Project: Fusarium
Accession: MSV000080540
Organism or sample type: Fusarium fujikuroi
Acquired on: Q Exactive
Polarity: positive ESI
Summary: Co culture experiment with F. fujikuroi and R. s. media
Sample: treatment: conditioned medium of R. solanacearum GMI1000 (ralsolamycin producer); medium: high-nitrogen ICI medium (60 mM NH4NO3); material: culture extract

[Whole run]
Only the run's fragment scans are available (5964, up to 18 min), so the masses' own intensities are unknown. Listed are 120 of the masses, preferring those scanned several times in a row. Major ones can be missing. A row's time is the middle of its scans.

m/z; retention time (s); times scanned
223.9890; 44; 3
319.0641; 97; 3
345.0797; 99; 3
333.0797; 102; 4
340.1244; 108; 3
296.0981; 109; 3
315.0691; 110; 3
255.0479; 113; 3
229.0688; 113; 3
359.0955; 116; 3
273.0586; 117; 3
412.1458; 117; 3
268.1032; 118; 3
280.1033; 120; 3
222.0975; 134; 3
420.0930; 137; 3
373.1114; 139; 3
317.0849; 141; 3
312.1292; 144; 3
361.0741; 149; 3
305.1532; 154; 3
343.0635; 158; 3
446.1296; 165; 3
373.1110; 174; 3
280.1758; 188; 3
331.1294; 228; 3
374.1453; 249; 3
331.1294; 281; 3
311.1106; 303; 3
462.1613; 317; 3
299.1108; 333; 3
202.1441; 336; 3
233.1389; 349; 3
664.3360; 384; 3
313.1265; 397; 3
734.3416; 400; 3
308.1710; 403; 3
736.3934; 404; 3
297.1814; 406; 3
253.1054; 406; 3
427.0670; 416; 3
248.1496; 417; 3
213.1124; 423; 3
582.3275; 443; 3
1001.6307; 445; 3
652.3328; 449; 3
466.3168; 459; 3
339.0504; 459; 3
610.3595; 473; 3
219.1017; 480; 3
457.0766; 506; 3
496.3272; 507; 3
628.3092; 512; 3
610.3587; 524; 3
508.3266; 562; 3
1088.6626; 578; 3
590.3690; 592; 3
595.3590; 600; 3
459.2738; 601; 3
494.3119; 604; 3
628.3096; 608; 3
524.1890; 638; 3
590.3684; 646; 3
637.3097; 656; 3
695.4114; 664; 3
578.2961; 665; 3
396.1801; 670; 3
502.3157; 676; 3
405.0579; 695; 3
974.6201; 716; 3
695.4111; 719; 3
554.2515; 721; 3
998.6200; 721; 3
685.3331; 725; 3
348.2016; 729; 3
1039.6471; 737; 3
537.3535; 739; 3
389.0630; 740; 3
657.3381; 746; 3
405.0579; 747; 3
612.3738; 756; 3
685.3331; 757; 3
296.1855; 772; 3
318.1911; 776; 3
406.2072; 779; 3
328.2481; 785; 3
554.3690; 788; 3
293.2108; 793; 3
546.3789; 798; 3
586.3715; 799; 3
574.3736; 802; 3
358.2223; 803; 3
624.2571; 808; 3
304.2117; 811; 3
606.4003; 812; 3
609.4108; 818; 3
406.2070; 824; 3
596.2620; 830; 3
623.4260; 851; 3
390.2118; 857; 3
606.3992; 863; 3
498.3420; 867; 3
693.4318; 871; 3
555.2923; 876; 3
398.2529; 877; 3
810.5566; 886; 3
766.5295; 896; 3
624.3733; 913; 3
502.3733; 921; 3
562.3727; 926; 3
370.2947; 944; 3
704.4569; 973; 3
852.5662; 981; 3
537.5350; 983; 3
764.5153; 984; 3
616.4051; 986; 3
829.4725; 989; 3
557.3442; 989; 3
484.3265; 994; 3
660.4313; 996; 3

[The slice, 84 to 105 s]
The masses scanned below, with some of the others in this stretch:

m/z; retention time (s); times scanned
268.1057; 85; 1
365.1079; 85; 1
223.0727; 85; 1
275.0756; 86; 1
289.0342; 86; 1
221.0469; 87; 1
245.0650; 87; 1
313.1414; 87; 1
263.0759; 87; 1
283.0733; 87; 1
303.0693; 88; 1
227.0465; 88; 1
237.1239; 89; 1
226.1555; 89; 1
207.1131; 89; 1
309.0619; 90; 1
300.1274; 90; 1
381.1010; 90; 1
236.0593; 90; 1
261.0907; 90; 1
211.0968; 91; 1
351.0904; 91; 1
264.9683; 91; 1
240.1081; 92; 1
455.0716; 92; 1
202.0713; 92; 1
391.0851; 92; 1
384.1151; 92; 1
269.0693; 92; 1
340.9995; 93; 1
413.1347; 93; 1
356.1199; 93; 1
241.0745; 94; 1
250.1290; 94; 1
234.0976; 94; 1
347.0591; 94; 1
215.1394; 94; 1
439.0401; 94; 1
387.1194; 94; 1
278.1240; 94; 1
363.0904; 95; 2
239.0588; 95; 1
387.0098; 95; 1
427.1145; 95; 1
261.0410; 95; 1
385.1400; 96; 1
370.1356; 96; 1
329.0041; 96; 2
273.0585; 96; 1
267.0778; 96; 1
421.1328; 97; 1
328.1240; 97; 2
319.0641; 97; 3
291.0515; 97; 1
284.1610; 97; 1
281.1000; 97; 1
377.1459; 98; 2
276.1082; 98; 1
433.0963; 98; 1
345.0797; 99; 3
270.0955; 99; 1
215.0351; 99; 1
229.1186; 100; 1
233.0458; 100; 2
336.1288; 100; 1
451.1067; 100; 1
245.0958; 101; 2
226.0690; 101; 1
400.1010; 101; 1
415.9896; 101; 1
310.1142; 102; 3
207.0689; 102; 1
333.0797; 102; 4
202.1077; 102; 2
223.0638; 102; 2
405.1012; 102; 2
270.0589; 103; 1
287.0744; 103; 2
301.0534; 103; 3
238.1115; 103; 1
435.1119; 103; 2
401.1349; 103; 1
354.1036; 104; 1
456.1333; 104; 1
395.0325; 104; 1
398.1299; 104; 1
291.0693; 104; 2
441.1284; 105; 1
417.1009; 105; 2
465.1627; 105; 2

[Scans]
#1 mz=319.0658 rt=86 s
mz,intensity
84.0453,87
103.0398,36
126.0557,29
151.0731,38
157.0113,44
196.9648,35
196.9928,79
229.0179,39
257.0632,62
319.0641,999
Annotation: Small ions: 126.0557 C6H8NO2+, 103.0398 C4H7O3+, 84.0453 C4H6NO+. No formula scored well. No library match.

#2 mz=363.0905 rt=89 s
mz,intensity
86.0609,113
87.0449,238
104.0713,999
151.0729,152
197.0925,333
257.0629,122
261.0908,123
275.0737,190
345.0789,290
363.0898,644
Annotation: Best ion formula, uncertain: C12H20NaO11+. A better scan would help confirm this.

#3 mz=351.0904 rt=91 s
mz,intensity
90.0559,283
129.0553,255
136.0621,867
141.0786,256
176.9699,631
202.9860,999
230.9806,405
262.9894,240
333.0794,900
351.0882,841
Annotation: Small ions: 136.0621 C5H6N5+, 129.0553 C6H9O3+, 90.0559 C3H8NO2+. No formula scored well. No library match.

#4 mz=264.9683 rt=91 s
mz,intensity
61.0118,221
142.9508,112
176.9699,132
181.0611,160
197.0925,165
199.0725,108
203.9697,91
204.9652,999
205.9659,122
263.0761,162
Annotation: No formula scored well. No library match.

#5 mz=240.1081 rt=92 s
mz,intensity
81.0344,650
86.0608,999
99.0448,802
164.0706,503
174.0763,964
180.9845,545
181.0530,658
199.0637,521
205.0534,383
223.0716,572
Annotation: Ion formula C8H18NO7+; adduct and structure open. A better scan would help confirm this. Much of the strong signal is not assigned to this ion.

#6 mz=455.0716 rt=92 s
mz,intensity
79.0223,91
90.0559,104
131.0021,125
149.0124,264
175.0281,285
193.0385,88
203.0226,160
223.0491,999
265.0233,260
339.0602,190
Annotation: Small ions: 90.0559 C3H8NO2+. No formula scored well. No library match.

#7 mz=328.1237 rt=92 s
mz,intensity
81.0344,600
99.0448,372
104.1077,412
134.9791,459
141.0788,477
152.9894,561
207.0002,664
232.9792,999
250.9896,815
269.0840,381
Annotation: Small ions: 104.1077 C5H14NO+, 99.0448 C5H7O2+, 81.0344 C5H5O+. No formula scored well. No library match.

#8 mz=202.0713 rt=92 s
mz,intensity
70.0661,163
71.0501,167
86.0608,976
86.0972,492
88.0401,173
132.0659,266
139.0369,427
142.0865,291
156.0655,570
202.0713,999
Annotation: Likely formula C8H11NO5 ([M+H]+, ion C8H12NO5+).
Ranked candidates for C8H11NO5 [M+H]+:
- CC(=O)C(=O)N1CC(O)CC1C(=O)O (in silico) 10%
- not listed 90%
Annotated peaks:
- 70.0661: C4H8N+
- 71.0501: C4H7O+
- 86.0608: C4H8NO+
- 86.0972: C5H12N+
- 88.0401: C3H6NO2+
- 132.0659: C5H10NO3+
- 156.0655: C7H10NO3+
- 202.0713: C8H12NO5+ precursor

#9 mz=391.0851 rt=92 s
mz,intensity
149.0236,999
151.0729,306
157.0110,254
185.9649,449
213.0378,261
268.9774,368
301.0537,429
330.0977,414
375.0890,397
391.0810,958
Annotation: No formula scored well. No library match.

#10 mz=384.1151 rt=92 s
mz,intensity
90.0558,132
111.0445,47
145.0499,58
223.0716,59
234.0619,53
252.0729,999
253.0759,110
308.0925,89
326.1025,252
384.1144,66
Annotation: [M+H]+ of C14H17N5O8, probably S-N6-succinyladenosine, O=C(O)CC(Nc1ncnc2c1ncn2C1OC(CO)C(O)C1O)C(=O)O.
Ranked candidates for C14H17N5O8 [M+H]+:
- S-N6-succinyladenosine, O=C(O)CC(Nc1ncnc2c1ncn2C1OC(CO)C(O)C1O)C(=O)O 79%
- not listed 21%
Annotated peaks:
- 90.0558: C3H8NO2+
- 111.0445: C6H7O2+
- 145.0499: C6H9O4+
- 223.0716: C10H11N2O4+
- 234.0619: C8H12NO7+
- 384.1144: C14H18N5O8+ precursor

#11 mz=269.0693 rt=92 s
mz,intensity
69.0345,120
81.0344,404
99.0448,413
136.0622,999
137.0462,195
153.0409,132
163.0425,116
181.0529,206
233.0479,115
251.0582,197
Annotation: Small ions: 137.0462 C5H5N4O+, 99.0448 C5H7O2+, 81.0344 C5H5O+. No formula scored well. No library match.

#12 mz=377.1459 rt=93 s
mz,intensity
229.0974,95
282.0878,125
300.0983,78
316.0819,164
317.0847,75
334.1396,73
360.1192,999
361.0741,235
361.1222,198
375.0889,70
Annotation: Ion formula C17H21N4O6+; adduct and structure open. A better scan would help confirm this.
Annotated peaks:
- 229.0974: C13H13N2O2+
- 282.0878: C15H12N3O3+
- 300.0983: C15H14N3O4+
- 316.0819: C16H14NO6+
- 334.1396: C16H20N3O5+
- 360.1192: C17H18N3O6+

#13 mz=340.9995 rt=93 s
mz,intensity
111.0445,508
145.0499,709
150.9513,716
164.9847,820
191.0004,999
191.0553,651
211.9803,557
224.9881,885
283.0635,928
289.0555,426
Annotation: Small ions: 111.0445 C6H7O2+. No formula scored well. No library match.

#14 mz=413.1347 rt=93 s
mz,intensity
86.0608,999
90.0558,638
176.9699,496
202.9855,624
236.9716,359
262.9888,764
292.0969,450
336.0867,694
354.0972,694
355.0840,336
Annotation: Small ions: 90.0558 C3H8NO2+, 86.0608 C4H8NO+. No formula scored well. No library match.

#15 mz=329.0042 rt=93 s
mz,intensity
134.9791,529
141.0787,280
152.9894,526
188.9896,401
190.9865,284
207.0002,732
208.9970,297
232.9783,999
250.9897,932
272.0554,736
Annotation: No formula scored well. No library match.

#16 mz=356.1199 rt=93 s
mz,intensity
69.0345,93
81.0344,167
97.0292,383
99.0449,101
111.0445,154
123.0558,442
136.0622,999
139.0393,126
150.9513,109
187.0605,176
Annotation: Likely formula C13H17N5O7 ([M+H]+, ion C13H18N5O7+).
Annotated peaks:
- 69.0345: C4H5O+
- 81.0344: C5H5O+
- 97.0292: C5H5O2+
- 99.0449: C5H7O2+
- 111.0445: C6H7O2+
- 123.0558: C6H7N2O+
- 136.0622: C5H6N5+
- 139.0393: C7H7O3+
- 187.0605: C8H11O5+

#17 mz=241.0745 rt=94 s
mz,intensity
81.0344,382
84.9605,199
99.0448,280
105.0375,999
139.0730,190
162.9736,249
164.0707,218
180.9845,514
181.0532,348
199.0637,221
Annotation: Losses from the precursor: C2H2O to 199.0637, C2H4O2 to 181.0532. Small ions: 99.0448 C5H7O2+, 81.0344 C5H5O+. No formula scored well. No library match.

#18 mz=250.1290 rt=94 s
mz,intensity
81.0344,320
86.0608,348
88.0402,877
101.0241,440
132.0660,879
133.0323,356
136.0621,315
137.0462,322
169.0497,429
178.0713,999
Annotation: Small ions: 137.0462 C5H5N4O+, 136.0621 C5H6N5+, 132.0660 C5H10NO3+, 101.0241 C4H5O3+, 88.0402 C3H6NO2+, 86.0608 C4H8NO+. No formula scored well. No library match.

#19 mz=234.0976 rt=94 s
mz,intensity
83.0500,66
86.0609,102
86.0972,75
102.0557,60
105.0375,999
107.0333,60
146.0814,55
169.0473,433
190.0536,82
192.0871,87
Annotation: Small ions: 146.0814 C6H12NO3+, 102.0557 C4H8NO2+, 86.0972 C5H12N+, 86.0609 C4H8NO+, 83.0500 C5H7O+. No formula scored well. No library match.

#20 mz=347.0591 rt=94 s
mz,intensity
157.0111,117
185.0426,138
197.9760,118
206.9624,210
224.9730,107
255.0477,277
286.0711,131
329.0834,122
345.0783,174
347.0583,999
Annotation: Best ion formula, uncertain: C11H16NaO11+. A better scan would help confirm this.

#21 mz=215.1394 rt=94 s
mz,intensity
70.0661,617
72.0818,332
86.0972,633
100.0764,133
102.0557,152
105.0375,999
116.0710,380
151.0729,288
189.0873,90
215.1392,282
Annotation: Likely formula C10H18N2O3 ([M+H]+, ion C10H19N2O3+).
Annotated peaks:
- 70.0661: C4H8N+
- 72.0818: C4H10N+
- 86.0972: C5H12N+
- 100.0764: C5H10NO+
- 102.0557: C4H8NO2+
- 116.0710: C5H10NO2+
- 215.1392: C10H19N2O3+ precursor

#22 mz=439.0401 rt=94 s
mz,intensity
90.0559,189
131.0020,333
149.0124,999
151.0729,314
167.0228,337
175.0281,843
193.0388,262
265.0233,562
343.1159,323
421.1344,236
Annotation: Small ions: 90.0559 C3H8NO2+. No formula scored well. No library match.

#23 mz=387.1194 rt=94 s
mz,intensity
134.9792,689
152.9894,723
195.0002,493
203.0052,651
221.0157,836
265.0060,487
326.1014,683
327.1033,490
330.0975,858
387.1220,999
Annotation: No formula scored well. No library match.

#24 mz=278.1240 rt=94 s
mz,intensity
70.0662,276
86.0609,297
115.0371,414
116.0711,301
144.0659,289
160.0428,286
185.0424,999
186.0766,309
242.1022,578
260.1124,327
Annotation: Losses from the precursor: C6H10O5 to 116.0711. Small ions: 144.0659 C6H10NO3+, 116.0711 C5H10NO2+, 86.0609 C4H8NO+. No formula scored well. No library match.

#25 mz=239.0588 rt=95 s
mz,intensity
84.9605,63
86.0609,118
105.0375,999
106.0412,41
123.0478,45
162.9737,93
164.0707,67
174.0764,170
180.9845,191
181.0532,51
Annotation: Small ions: 86.0609 C4H8NO+. Candidate ion formulas, none certain: C9H11N4O2S+, score 0.08. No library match.

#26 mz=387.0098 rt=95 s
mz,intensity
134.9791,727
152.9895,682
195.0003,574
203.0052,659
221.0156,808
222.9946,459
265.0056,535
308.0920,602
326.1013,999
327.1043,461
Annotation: No formula scored well. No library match.

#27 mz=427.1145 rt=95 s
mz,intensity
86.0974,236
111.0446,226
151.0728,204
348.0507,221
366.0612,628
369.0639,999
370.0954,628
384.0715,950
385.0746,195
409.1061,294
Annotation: Losses from the precursor: H2O to 409.1061. Small ions: 111.0446 C6H7O2+, 86.0974 C5H12N+. No formula scored well. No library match.

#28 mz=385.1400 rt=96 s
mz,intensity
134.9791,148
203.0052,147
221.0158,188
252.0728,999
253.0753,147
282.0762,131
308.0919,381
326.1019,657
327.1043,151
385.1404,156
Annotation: Best ion formula, uncertain: C20H21N2O6+.

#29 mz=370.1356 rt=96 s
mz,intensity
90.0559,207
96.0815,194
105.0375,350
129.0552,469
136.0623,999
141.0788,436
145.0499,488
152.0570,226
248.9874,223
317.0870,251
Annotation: Small ions: 136.0623 C5H6N5+, 129.0552 C6H9O3+, 96.0815 C6H10N+, 90.0559 C3H8NO2+. Candidate ion formulas, none certain: C14H20N5O7+, score 0.22. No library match.

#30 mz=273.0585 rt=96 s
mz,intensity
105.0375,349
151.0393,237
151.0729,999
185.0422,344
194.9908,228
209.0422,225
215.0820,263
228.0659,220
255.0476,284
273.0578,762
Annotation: No formula scored well. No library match.

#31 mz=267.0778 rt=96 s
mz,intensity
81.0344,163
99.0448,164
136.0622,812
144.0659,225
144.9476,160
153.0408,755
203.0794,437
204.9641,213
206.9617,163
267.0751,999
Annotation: Small ions: 144.0659 C6H10NO3+, 136.0622 C5H6N5+, 99.0448 C5H7O2+, 81.0344 C5H5O+. No formula scored well. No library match.

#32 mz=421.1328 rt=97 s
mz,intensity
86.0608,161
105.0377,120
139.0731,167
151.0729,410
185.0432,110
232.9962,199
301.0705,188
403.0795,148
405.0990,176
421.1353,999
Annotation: Small ions: 86.0608 C4H8NO+. No formula scored well. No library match.

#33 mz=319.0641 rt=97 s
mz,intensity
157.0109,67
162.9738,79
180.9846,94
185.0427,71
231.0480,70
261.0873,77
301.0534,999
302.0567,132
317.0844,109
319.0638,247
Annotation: Candidate ion formulas, none certain: C10H16NaO10+, score 0.45. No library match.

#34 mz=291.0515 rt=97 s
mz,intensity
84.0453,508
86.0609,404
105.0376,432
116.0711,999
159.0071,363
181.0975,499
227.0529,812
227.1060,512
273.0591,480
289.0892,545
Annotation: Small ions: 116.0711 C5H10NO2+, 86.0609 C4H8NO+, 84.0453 C4H6NO+. No formula scored well. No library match.

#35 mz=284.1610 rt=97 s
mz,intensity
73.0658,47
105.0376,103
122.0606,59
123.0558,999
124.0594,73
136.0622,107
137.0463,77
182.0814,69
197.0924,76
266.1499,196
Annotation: Candidate ion formulas, none certain: C13H22N3O4+, score 0.69. Top candidate: [M+H]+ of C13H21N3O4. If C13H22N3O4+: assigned ions: 266.1499 C13H20N3O3+, 197.0924 C9H13N2O3+, 182.0814 C9H12NO3+, 123.0558 C6H7N2O+, 122.0606 C7H8NO+, 73.0658 C4H9O+. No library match.

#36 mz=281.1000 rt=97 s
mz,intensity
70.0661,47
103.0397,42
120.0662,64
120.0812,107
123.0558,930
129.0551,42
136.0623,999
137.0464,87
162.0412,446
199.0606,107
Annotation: [M+H]+ of C10H12N6O4; a weak lead is 3-hydroxy-2-(7H-purin-6-ylcarbamoylamino)butanoic acid, CC(O)C(NC(=O)Nc1ncnc2nc[nH]c12)C(=O)O or something close to it.
Ranked candidates for C10H12N6O4 [M+H]+:
- 3-hydroxy-2-(7H-purin-6-ylcarbamoylamino)butanoic acid, CC(O)C(NC(=O)Nc1ncnc2nc[nH]c12)C(=O)O 26%
- not listed 74%
Annotated peaks:
- 70.0661: C4H8N+
- 103.0397: C4H7O3+
- 120.0662: C4H10NO3+
- 123.0558: C6H7N2O+
- 129.0551: C6H9O3+
- 136.0623: C5H6N5+
- 137.0464: C5H5N4O+
- 162.0412: C6H4N5O+

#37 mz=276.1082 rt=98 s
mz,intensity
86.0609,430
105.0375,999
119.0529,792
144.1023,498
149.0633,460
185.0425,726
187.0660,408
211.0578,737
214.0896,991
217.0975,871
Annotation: Best ion formula, uncertain: C11H18NO7+. May be an in-source fragment.

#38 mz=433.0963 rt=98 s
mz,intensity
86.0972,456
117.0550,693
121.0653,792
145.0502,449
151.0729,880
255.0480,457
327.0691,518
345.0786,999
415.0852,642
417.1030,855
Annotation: Small ions: 145.0502 C6H9O4+, 121.0653 C8H9O+, 117.0550 C5H9O3+, 86.0972 C5H12N+. No formula scored well. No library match.

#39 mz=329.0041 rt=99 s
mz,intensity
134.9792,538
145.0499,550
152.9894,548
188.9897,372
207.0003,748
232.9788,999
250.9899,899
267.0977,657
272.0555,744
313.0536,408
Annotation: No formula scored well. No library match.

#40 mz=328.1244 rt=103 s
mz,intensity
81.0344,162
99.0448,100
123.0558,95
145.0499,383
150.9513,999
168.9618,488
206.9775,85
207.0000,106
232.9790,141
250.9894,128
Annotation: Small ions: 123.0558 C6H7N2O+, 99.0448 C5H7O2+, 81.0344 C5H5O+. No formula scored well. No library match.

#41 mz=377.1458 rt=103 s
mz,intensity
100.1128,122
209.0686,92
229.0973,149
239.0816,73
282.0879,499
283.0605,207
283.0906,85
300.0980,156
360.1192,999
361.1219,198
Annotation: Ion formula C17H21N4O6+; adduct and structure open.
Annotated peaks:
- 100.1128: C6H14N+
- 229.0973: C13H13N2O2+
- 239.0816: C14H11N2O2+
- 282.0879: C15H12N3O3+
- 300.0980: C15H14N3O4+
- 360.1192: C17H18N3O6+

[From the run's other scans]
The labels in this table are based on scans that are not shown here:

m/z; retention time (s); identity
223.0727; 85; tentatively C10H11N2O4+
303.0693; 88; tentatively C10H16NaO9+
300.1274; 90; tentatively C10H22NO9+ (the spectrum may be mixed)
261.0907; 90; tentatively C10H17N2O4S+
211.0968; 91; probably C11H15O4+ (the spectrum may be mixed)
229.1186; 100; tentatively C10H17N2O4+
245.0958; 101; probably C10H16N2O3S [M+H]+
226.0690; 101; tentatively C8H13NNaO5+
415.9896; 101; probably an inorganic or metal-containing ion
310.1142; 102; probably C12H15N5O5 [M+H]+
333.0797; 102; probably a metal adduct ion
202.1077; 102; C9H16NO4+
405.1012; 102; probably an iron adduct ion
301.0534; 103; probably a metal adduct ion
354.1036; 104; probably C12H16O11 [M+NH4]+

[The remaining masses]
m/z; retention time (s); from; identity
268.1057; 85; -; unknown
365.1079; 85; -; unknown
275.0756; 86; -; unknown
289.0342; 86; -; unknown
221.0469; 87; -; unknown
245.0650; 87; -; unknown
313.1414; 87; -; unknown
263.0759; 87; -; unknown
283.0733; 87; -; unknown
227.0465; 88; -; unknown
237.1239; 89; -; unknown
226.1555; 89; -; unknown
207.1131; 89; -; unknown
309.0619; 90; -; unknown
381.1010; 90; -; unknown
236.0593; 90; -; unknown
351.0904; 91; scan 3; unknown
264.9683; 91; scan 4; unknown
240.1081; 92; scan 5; probably C8H18NO7+ (the spectrum may be mixed)
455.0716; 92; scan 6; unknown
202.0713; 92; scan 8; probably C8H11NO5 [M+H]+
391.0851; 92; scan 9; unknown
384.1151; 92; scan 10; likely S-N6-succinyladenosine, C14H17N5O8 [M+H]+
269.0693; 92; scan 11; unknown
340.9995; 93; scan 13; unknown
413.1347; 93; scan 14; unknown
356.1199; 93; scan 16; probably C13H17N5O7 [M+H]+
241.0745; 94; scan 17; unknown
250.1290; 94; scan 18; unknown
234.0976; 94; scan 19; unknown
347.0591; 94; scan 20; tentatively C11H16NaO11+
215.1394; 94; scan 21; probably C10H18N2O3 [M+H]+
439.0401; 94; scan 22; unknown
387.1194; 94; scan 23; unknown
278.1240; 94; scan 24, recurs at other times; unknown (perhaps background, or a peak's tail)
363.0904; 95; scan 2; tentatively C12H20NaO11+
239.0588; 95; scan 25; unknown
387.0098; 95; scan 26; unknown
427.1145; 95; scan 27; unknown
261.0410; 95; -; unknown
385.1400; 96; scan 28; tentatively C20H21N2O6+
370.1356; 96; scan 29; unknown
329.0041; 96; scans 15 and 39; unknown
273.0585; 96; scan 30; unknown
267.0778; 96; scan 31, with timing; probably [M+Na]+ of the molecule that gives 245.0958 (C10H16N2O3S)
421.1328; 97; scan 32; unknown
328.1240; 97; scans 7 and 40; unknown
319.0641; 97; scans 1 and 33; unknown
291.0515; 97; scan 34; unknown
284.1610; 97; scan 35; unknown
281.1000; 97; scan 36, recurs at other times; tentatively 3-hydroxy-2-(7H-purin-6-ylcarbamoylamino)butanoic acid or an isomer, C10H12N6O4 [M+H]+ (perhaps background, or a peak's tail)
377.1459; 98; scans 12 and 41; probably C17H21N4O6+
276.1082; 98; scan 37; tentatively C11H18NO7+
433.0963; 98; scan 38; unknown
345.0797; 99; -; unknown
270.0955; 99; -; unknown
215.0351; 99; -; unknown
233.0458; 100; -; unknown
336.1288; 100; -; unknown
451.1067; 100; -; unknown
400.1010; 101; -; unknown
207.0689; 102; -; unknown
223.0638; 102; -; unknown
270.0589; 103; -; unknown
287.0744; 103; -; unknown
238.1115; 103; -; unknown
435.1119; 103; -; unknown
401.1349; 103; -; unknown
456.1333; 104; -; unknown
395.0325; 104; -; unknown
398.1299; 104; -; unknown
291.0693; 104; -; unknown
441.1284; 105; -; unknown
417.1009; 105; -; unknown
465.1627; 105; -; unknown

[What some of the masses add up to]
- At 101 s, 2 masses probably come from one molecule, C10H16N2O3S: 245.0958 [M+H]+ and 267.0778 [M+Na]+.